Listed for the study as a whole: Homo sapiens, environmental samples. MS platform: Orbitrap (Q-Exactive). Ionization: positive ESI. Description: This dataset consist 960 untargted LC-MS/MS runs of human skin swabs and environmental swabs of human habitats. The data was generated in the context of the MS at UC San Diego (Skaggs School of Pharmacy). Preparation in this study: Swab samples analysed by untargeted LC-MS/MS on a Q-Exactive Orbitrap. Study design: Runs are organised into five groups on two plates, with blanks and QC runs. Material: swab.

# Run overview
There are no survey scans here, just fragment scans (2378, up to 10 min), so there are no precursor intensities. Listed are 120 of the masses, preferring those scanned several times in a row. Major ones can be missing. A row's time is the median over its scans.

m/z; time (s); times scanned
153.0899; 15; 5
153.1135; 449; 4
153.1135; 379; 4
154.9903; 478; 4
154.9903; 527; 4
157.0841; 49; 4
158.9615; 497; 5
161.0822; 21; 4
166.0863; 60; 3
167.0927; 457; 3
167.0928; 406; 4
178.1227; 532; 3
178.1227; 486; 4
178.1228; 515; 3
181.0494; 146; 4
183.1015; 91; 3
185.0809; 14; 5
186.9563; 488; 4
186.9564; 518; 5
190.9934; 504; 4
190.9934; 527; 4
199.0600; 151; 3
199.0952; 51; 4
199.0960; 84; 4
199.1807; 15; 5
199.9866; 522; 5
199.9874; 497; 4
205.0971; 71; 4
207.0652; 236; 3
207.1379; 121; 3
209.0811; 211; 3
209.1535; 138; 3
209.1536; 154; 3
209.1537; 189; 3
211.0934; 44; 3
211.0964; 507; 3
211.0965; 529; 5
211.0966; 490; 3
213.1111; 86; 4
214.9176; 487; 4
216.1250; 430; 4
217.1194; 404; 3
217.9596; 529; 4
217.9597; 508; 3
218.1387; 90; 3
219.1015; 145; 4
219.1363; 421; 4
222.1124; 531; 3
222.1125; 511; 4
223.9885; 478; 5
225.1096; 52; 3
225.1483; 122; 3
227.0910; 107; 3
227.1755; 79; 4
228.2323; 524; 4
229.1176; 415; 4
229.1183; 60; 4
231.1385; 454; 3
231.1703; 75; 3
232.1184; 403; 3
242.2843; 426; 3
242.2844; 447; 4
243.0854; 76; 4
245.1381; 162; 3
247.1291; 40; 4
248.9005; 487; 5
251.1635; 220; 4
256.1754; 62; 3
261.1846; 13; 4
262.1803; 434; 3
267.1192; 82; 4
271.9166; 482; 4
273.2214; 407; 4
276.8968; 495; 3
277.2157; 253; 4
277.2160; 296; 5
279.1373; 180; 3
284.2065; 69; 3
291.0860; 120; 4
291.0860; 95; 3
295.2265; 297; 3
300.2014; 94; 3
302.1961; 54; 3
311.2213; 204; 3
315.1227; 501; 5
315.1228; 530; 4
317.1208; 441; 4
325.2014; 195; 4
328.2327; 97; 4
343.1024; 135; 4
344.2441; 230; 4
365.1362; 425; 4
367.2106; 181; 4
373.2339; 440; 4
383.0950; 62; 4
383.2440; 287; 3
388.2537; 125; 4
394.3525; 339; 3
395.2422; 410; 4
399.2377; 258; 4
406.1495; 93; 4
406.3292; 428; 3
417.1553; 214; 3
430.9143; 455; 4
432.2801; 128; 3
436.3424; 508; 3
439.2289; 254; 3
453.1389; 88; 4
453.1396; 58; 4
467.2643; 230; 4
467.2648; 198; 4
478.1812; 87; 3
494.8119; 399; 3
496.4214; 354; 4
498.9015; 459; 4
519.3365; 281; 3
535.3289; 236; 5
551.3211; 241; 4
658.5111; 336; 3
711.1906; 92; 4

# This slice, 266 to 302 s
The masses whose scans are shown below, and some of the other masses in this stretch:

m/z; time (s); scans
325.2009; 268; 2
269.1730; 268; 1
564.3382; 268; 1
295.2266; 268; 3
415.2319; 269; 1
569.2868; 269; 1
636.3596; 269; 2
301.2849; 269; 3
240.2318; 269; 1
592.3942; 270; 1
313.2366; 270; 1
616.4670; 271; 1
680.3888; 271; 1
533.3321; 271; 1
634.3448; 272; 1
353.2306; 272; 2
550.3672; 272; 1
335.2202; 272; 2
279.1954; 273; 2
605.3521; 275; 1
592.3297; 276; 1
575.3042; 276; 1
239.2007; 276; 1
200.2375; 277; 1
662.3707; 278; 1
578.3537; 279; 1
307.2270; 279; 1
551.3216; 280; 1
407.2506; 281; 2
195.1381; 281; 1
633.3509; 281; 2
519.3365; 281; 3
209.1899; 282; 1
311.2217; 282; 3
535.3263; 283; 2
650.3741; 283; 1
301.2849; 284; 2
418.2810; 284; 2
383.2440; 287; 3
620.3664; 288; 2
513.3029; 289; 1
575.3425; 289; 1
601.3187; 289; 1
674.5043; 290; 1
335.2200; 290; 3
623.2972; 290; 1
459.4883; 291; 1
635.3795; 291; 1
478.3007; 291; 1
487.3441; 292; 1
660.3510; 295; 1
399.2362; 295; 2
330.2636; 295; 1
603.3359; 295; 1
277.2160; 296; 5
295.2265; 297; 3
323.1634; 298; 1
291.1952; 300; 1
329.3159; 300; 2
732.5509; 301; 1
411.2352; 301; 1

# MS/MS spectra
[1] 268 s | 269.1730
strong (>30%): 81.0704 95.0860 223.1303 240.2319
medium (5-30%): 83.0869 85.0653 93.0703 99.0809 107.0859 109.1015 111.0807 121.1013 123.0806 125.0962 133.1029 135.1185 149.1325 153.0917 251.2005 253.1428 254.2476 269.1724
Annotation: Tentative composition C15H25O4+. This ion alone may not settle the call. Estimated probability 0.83.
Peaks: 269.1724: precursor; 253.1428: C14H21O4+ (loss of CH4); 153.0917: C9H13O2+; 149.1325: C11H17+; 121.1013: C9H13+; 111.0807: C7H11O+; 109.1015: C8H13+; 107.0859: C8H11+; 99.0809: C6H11O+; 95.0860: C7H11+; 93.0703: C7H9+; 85.0653: C5H9O+; 81.0704: C6H9+

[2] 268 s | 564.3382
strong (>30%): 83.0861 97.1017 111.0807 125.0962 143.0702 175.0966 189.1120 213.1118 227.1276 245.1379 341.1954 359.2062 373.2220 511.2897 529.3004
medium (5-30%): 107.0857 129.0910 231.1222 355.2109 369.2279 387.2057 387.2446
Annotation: Tentative composition C27H50NO11+.
Peaks: 529.3004: C27H45O10+ (loss of H2O + NH3); 511.2897: C27H43O9+ (loss of 2 H2O + NH3); 373.2220: C19H33O7+; 369.2279: C20H33O6+; 359.2062: C18H31O7+; 355.2109: C19H31O6+; 341.1954: C18H29O6+; 245.1379: C12H21O5+; 231.1222: C11H19O5+; 227.1276: C12H19O4+; 213.1118: C11H17O4+; 189.1120: C9H17O4+; 175.0966: C8H15O4+; 143.0702: C7H11O3+; 129.0910: C7H13O2+; 111.0807: C7H11O+; 107.0857: C8H11+; 97.1017: C7H13+; 83.0861: C6H11+

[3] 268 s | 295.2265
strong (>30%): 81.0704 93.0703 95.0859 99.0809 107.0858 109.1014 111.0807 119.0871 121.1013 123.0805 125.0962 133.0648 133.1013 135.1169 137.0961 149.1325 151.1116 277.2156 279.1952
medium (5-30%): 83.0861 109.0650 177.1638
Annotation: Tentative: FA 18:3;O (C18H30O3, [M+H]+).
Peaks: 277.2156: C18H29O2+ (loss of H2O); 151.1116: C10H15O+; 149.1325: C11H17+; 137.0961: C9H13O+; 135.1169: C10H15+; 133.1013: C10H13+; 121.1013: C9H13+; 111.0807: C7H11O+; 109.1014: C8H13+; 107.0858: C8H11+; 99.0809: C6H11O+; 95.0859: C7H11+; 93.0703: C7H9+; 83.0861: C6H11+; 81.0704: C6H9+

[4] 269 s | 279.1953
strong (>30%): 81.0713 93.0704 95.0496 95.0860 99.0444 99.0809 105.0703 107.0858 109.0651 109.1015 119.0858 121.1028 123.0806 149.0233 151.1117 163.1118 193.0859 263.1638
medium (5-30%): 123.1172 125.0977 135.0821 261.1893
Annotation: Small ions: 123.1172 C9H15+, 119.0858 C9H11+, 109.1015 C8H13+, 109.0651 C7H9O+, 107.0858 C8H11+, 105.0703 C8H9+, 99.0809 C6H11O+, 99.0444 C5H7O2+, 95.0860 C7H11+, 95.0496 C6H7O+, 93.0704 C7H9+.

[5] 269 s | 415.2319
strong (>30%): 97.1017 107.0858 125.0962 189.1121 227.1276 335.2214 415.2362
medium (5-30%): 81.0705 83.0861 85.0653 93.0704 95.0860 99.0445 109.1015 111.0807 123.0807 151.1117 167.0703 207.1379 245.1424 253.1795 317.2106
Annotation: Ion formula C21H35O8+; adduct and structure open. A better scan would help confirm this. Estimated probability 0.91.
Peaks: 415.2362: precursor; 335.2214: C20H31O4+ (loss of CH4O4); 317.2106: C20H29O3+; 253.1795: C15H25O3+; 227.1276: C12H19O4+; 207.1379: C13H19O2+; 189.1121: C9H17O4+; 167.0703: C9H11O3+; 151.1117: C10H15O+; 111.0807: C7H11O+; 109.1015: C8H13+; 107.0858: C8H11+; 99.0445: C5H7O2+; 97.1017: C7H13+; 95.0860: C7H11+; 93.0704: C7H9+; 85.0653: C5H9O+; 83.0861: C6H11+; 81.0705: C6H9+

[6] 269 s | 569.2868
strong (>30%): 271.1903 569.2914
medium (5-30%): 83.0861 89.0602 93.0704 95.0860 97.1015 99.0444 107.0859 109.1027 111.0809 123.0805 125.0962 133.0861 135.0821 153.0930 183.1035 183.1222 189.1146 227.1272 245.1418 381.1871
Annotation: Small ions: 133.0861 C6H13O3+, 111.0809 C7H11O+, 107.0859 C8H11+, 99.0444 C5H7O2+, 97.1015 C7H13+, 95.0860 C7H11+, 93.0704 C7H9+, 89.0602 C4H9O2+, 83.0861 C6H11+.

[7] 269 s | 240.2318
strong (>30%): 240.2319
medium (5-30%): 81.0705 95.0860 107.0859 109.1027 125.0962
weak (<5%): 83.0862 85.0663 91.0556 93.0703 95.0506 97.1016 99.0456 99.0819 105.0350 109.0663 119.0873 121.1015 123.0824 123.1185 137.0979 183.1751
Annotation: Tentative composition C15H30NO+.

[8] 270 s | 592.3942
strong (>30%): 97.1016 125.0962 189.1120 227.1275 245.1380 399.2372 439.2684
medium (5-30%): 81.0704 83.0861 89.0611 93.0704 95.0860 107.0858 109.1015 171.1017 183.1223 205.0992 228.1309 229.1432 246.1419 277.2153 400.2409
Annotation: Small ions: 109.1015 C8H13+, 107.0858 C8H11+, 97.1016 C7H13+, 95.0860 C7H11+, 93.0704 C7H9+, 83.0861 C6H11+, 81.0704 C6H9+.

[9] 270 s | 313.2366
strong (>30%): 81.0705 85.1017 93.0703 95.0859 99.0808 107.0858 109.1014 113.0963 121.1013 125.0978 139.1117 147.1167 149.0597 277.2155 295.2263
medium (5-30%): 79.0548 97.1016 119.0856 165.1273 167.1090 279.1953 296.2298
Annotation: Ion formula C18H33O4+; adduct and structure open. Estimated probability 1.00.
Peaks: 295.2263: C18H31O3+ (loss of H2O); 279.1953: C17H27O3+; 277.2155: C18H29O2+ (loss of 2 H2O); 165.1273: C11H17O+; 149.0597: C9H9O2+; 147.1167: C11H15+; 139.1117: C9H15O+; 121.1013: C9H13+; 119.0856: C9H11+; 113.0963: C7H13O+; 109.1014: C8H13+; 107.0858: C8H11+; 99.0808: C6H11O+; 97.1016: C7H13+; 95.0859: C7H11+; 93.0703: C7H9+; 85.1017: C6H13+; 81.0705: C6H9+; 79.0548: C6H7+

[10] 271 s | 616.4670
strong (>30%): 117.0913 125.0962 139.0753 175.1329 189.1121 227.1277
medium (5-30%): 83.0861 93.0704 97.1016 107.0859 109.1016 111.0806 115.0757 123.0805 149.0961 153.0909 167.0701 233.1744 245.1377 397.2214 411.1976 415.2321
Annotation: Small ions: 117.0913 C6H13O2+, 115.0757 C6H11O2+, 111.0806 C7H11O+, 109.1016 C8H13+, 107.0859 C8H11+, 97.1016 C7H13+, 93.0704 C7H9+, 83.0861 C6H11+. Ranked ion formulas (unconfirmed): C36H62N3O5+, score 0.17; C34H67NO6P+, score 0.16.

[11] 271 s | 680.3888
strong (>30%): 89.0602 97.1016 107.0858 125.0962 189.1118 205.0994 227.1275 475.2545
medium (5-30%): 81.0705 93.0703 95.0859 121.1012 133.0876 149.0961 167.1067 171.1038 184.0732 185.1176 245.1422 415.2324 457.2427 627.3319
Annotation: Tentative composition C32H58NO14+. A better scan would help confirm this. Estimated probability 0.69.
Peaks: 475.2545: C23H39O10+; 457.2427: C23H37O9+; 415.2324: C21H35O8+; 245.1422: C15H19NO2+•; 227.1275: C12H19O4+; 189.1118: C9H17O4+; 185.1176: C10H17O3+; 171.1038: C12H13N+•; 167.1067: C10H15O2+; 149.0961: C10H13O+; 121.1012: C9H13+; 107.0858: C8H11+; 97.1016: C7H13+; 95.0859: C7H11+; 93.0703: C7H9+; 89.0602: C4H9O2+; 81.0705: C6H9+

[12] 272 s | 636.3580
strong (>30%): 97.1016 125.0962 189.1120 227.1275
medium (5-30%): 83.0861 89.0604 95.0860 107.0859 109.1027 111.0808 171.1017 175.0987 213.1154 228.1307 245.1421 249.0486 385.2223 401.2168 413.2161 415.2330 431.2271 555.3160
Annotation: Ion formula C30H54NO13+; adduct and structure open. Estimated probability 0.98.
Peaks: 555.3160: C29H47O10+; 431.2271: C21H35O9+; 415.2330: C21H35O8+; 413.2161: C21H33O8+; 401.2168: C20H33O8+; 385.2223: C20H33O7+; 249.0486: C8H11NO8+•; 245.1421: C15H19NO2+•; 227.1275: C12H19O4+; 213.1154: C14H15NO+•; 189.1120: C9H17O4+; 175.0987: C11H13NO+•; 171.1017: C9H15O3+; 111.0808: C7H11O+; 107.0859: C8H11+; 97.1016: C7H13+; 95.0860: C7H11+; 89.0604: C4H9O2+; 83.0861: C6H11+

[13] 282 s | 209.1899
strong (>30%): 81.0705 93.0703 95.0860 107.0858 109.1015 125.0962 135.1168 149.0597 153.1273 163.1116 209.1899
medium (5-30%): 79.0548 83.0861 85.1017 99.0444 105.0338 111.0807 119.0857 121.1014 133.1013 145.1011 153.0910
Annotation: Ion formula C14H25O+; adduct and structure open. Estimated probability 1.00.
Peaks: 209.1899: precursor; 153.1273: C10H17O+ (loss of C4H8); 135.1168: C10H15+ (loss of C4H10O); 121.1014: C9H13+ (loss of C5H12O); 111.0807: C7H11O+ (loss of C7H14); 109.1015: C8H13+; 107.0858: C8H11+; 95.0860: C7H11+; 93.0703: C7H9+; 85.1017: C6H13+; 83.0861: C6H11+; 81.0705: C6H9+; 79.0548: C6H7+

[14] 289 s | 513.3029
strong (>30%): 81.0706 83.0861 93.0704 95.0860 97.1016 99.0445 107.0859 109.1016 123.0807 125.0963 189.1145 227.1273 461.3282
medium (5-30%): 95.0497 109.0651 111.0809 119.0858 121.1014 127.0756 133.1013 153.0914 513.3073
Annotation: Small ions: 133.1013 C10H13+, 127.0756 C7H11O2+, 121.1014 C9H13+, 119.0858 C9H11+, 111.0809 C7H11O+, 109.1016 C8H13+, 109.0651 C7H9O+, 107.0859 C8H11+, 99.0445 C5H7O2+, 97.1016 C7H13+, 95.0860 C7H11+, 95.0497 C6H7O+, 93.0704 C7H9+, 83.0861 C6H11+, 81.0706 C6H9+. Ranked ion formulas (unconfirmed): C22H45N2O11+, score 0.17; C25H46NaO9+, score 0.13; C27H45O9+, score 0.13.

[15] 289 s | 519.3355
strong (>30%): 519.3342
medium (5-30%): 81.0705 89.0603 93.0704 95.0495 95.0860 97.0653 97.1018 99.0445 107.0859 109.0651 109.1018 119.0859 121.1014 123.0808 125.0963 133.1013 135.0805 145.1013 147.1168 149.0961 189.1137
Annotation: Small ions: 147.1168 C11H15+, 145.1013 C11H13+, 135.0805 C9H11O+, 133.1013 C10H13+, 121.1014 C9H13+, 119.0859 C9H11+, 109.1018 C8H13+, 109.0651 C7H9O+, 107.0859 C8H11+, 99.0445 C5H7O2+, 97.1018 C7H13+, 97.0653 C6H9O+, 95.0860 C7H11+, 95.0495 C6H7O+, 93.0704 C7H9+, 89.0603 C4H9O2+, 81.0705 C6H9+.

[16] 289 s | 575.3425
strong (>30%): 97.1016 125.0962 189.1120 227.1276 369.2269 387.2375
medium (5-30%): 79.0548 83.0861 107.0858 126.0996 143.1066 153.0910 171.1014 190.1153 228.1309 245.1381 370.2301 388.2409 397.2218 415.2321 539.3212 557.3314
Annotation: Tentative composition C29H51O11+.
Peaks: 557.3314: C29H49O10+ (loss of H2O); 539.3212: C29H47O9+ (loss of 2 H2O); 415.2321: C21H35O8+; 397.2218: C21H33O7+; 387.2375: C20H35O7+; 369.2269: C20H33O6+; 245.1381: C12H21O5+; 227.1276: C12H19O4+; 189.1120: C9H17O4+; 171.1014: C9H15O3+; 153.0910: C9H13O2+; 143.1066: C8H15O2+; 107.0858: C8H11+; 97.1016: C7H13+; 83.0861: C6H11+; 79.0548: C6H7+

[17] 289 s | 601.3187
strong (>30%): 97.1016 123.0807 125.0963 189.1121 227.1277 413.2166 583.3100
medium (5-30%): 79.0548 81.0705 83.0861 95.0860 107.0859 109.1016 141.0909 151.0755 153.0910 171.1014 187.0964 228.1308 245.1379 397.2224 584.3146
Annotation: C30H49O12+; most likely C30H48O12 as [M+H]+. No structure assigned. A better scan would help confirm this. Estimated probability 0.77.
Peaks: 583.3100: C30H47O11+ (loss of H2O); 413.2166: C21H33O8+; 397.2224: C21H33O7+; 245.1379: C12H21O5+; 227.1277: C12H19O4+; 189.1121: C9H17O4+; 187.0964: C9H15O4+; 171.1014: C9H15O3+; 153.0910: C9H13O2+; 151.0755: C9H11O2+; 141.0909: C8H13O2+; 109.1016: C8H13+; 107.0859: C8H11+; 97.1016: C7H13+; 95.0860: C7H11+; 83.0861: C6H11+; 81.0705: C6H9+; 79.0548: C6H7+

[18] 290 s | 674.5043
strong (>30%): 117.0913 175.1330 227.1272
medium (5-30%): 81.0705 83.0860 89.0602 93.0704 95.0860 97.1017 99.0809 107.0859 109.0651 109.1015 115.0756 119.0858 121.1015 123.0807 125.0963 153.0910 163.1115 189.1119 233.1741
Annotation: Tentatively PPG (11), CC(O)COC(C)COC(C)COC(C)COC(C)COC(C)COC(C)COC(C)COC(C)COC(C)COC(C)CO (C33H68O12, [M+NH4]+). Estimated probability 0.66. Class: Organooxygen compounds. A better scan would help confirm this.
Possible structures for C33H68O12 [M+NH4]+ (probability): 0.66 PPG (11), CC(O)COC(C)COC(C)COC(C)COC(C)COC(C)COC(C)COC(C)COC(C)COC(C)COC(C)CO; 0.34 something else
Peaks: 233.1741: C12H25O4+; 227.1272: C12H19O4+; 189.1119: C9H17O4+; 175.1330: C9H19O3+; 163.1115: C11H15O+; 153.0910: C9H13O2+; 121.1015: C9H13+; 119.0858: C9H11+; 117.0913: C6H13O2+; 115.0756: C6H11O2+; 109.1015: C8H13+; 109.0651: C7H9O+; 107.0859: C8H11+; 99.0809: C6H11O+; 97.1017: C7H13+; 95.0860: C7H11+; 93.0704: C7H9+; 89.0602: C4H9O2+; 83.0860: C6H11+; 81.0705: C6H9+

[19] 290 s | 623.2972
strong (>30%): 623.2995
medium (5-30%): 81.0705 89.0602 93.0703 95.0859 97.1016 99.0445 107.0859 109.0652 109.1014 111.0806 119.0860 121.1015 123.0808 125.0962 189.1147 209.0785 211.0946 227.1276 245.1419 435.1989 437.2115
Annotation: Small ions: 121.1015 C9H13+, 119.0860 C9H11+, 111.0806 C7H11O+, 109.1014 C8H13+, 109.0652 C7H9O+, 107.0859 C8H11+, 99.0445 C5H7O2+, 97.1016 C7H13+, 95.0859 C7H11+, 93.0703 C7H9+, 89.0602 C4H9O2+, 81.0705 C6H9+.

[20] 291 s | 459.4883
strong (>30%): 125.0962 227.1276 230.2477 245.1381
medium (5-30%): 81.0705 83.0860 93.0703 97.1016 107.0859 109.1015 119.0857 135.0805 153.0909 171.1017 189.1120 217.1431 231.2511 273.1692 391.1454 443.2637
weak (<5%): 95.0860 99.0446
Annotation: Tentative composition C28H63N2O2+. A better scan would help confirm this.

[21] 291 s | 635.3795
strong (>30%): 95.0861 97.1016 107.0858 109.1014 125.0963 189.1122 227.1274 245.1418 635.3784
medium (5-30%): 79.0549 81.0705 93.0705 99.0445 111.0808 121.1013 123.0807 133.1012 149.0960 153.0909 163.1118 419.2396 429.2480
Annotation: Ranked ion formulas (unconfirmed): C35H55O10+, score 0.76. Assuming C35H55O10+: assigned ions: 429.2480 C22H37O8+, 227.1274 C12H19O4+, 189.1122 C9H17O4+, 163.1118 C11H15O+, 153.0909 C9H13O2+, 149.0960 C10H13O+, 133.1012 C10H13+, 121.1013 C9H13+, 111.0808 C7H11O+, 109.1014 C8H13+, 107.0858 C8H11+, 99.0445 C5H7O2+, 97.1016 C7H13+, 95.0861 C7H11+, 93.0705 C7H9+, 81.0705 C6H9+, 79.0549 C6H7+.

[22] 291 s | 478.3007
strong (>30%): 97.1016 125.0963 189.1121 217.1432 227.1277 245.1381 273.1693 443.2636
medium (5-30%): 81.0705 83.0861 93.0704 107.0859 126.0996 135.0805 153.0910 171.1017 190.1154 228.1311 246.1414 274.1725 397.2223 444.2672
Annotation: C23H44NO9+; most likely C23H40O9 as [M+NH4]+. No structure assigned. Estimated probability 0.98. Class: Glycerolipids.
Possible structures for C23H40O9 [M+NH4]+ (probability): 0.08 CCOC(=O)CCCCCCCC(=O)OCC(O)COC(=O)CCCCCCCC(=O)O (in silico); 0.06 CCOC(=O)CCCCCCCC(=O)OCC(CO)OC(=O)CCCCCCCC(=O)O (in silico); 0.03 CCOC(=O)CCCCCCCC(=O)OC(CO)COC(=O)CCCCCCCC(=O)O (in silico); 0.83 something else
Peaks: 443.2636: C23H39O8+ (loss of H2O + NH3); 397.2223: C21H33O7+; 273.1693: C14H25O5+; 245.1381: C12H21O5+; 227.1277: C12H19O4+; 217.1432: C11H21O4+; 189.1121: C9H17O4+; 171.1017: C9H15O3+; 153.0910: C9H13O2+; 135.0805: C9H11O+; 107.0859: C8H11+; 97.1016: C7H13+; 93.0704: C7H9+; 83.0861: C6H11+; 81.0705: C6H9+

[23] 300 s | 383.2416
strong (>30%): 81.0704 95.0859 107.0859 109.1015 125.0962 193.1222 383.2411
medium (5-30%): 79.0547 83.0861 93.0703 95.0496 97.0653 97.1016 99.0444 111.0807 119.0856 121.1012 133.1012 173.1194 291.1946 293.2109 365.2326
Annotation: The ion is best explained as C21H35O6+.
Peaks: 383.2411: precursor; 365.2326: C21H33O5+ (loss of H2O); 293.2109: C18H29O3+ (loss of C3H6O3); 291.1946: C18H27O3+ (loss of C3H8O3); 193.1222: C12H17O2+; 133.1012: C10H13+; 121.1012: C9H13+; 119.0856: C9H11+; 111.0807: C7H11O+; 109.1015: C8H13+; 107.0859: C8H11+; 99.0444: C5H7O2+; 97.1016: C7H13+; 97.0653: C6H9O+; 95.0859: C7H11+; 95.0496: C6H7O+; 93.0703: C7H9+; 83.0861: C6H11+; 81.0704: C6H9+; 79.0547: C6H7+

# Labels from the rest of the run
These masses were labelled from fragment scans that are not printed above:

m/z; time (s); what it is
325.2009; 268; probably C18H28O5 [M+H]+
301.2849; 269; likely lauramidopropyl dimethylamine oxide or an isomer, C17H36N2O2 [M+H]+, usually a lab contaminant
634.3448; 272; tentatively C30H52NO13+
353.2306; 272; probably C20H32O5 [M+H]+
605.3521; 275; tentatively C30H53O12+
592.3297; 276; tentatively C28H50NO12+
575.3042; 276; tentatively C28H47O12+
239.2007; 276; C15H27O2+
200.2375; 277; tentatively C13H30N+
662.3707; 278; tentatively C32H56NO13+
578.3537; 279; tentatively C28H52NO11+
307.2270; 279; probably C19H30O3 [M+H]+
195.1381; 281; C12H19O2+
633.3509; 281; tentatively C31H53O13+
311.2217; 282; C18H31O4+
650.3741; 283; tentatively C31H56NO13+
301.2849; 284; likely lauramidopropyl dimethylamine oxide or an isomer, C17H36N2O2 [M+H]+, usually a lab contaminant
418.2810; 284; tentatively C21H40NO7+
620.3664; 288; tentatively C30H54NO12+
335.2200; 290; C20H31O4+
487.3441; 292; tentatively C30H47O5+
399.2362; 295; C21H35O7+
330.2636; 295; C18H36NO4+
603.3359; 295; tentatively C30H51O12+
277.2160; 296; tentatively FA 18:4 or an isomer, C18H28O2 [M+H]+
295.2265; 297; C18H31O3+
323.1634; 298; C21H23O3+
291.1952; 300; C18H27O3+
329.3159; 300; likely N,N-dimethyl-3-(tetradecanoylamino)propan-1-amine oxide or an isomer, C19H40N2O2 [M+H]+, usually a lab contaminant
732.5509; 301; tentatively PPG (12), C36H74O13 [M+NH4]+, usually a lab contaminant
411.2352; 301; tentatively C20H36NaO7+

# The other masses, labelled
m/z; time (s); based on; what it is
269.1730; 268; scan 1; tentatively C15H25O4+
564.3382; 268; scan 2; tentatively C27H50NO11+
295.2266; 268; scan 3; tentatively FA 18:3;O or an isomer, C18H30O3 [M+H]+
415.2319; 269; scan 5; probably C21H35O8+
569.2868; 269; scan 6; no label
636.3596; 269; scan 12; C30H54NO13+
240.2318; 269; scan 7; tentatively C15H30NO+
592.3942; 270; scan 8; no label
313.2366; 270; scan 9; C18H33O4+
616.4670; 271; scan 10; no label
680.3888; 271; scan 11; tentatively C32H58NO14+
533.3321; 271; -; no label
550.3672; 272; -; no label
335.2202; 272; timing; probably [M+H-H2O]+ of the molecule that gives 353.2306 (C20H32O5)
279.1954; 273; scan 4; no label
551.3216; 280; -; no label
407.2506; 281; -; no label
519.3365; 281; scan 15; no label
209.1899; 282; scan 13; C14H25O+
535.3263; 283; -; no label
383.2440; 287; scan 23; C21H35O6+
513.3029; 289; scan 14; no label
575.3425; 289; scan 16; tentatively C29H51O11+
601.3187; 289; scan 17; probably C30H48O12 [M+H]+
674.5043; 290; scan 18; tentatively PPG (11), C33H68O12 [M+NH4]+, usually a lab contaminant
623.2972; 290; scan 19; no label
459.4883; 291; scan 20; tentatively C28H63N2O2+
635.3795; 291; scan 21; no label
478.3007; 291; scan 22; probably C23H40O9 [M+NH4]+
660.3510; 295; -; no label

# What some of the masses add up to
- At 272 s, 2 masses probably come from one molecule, C20H32O5: 353.2306 [M+H]+ and 335.2202 [M+H-H2O]+.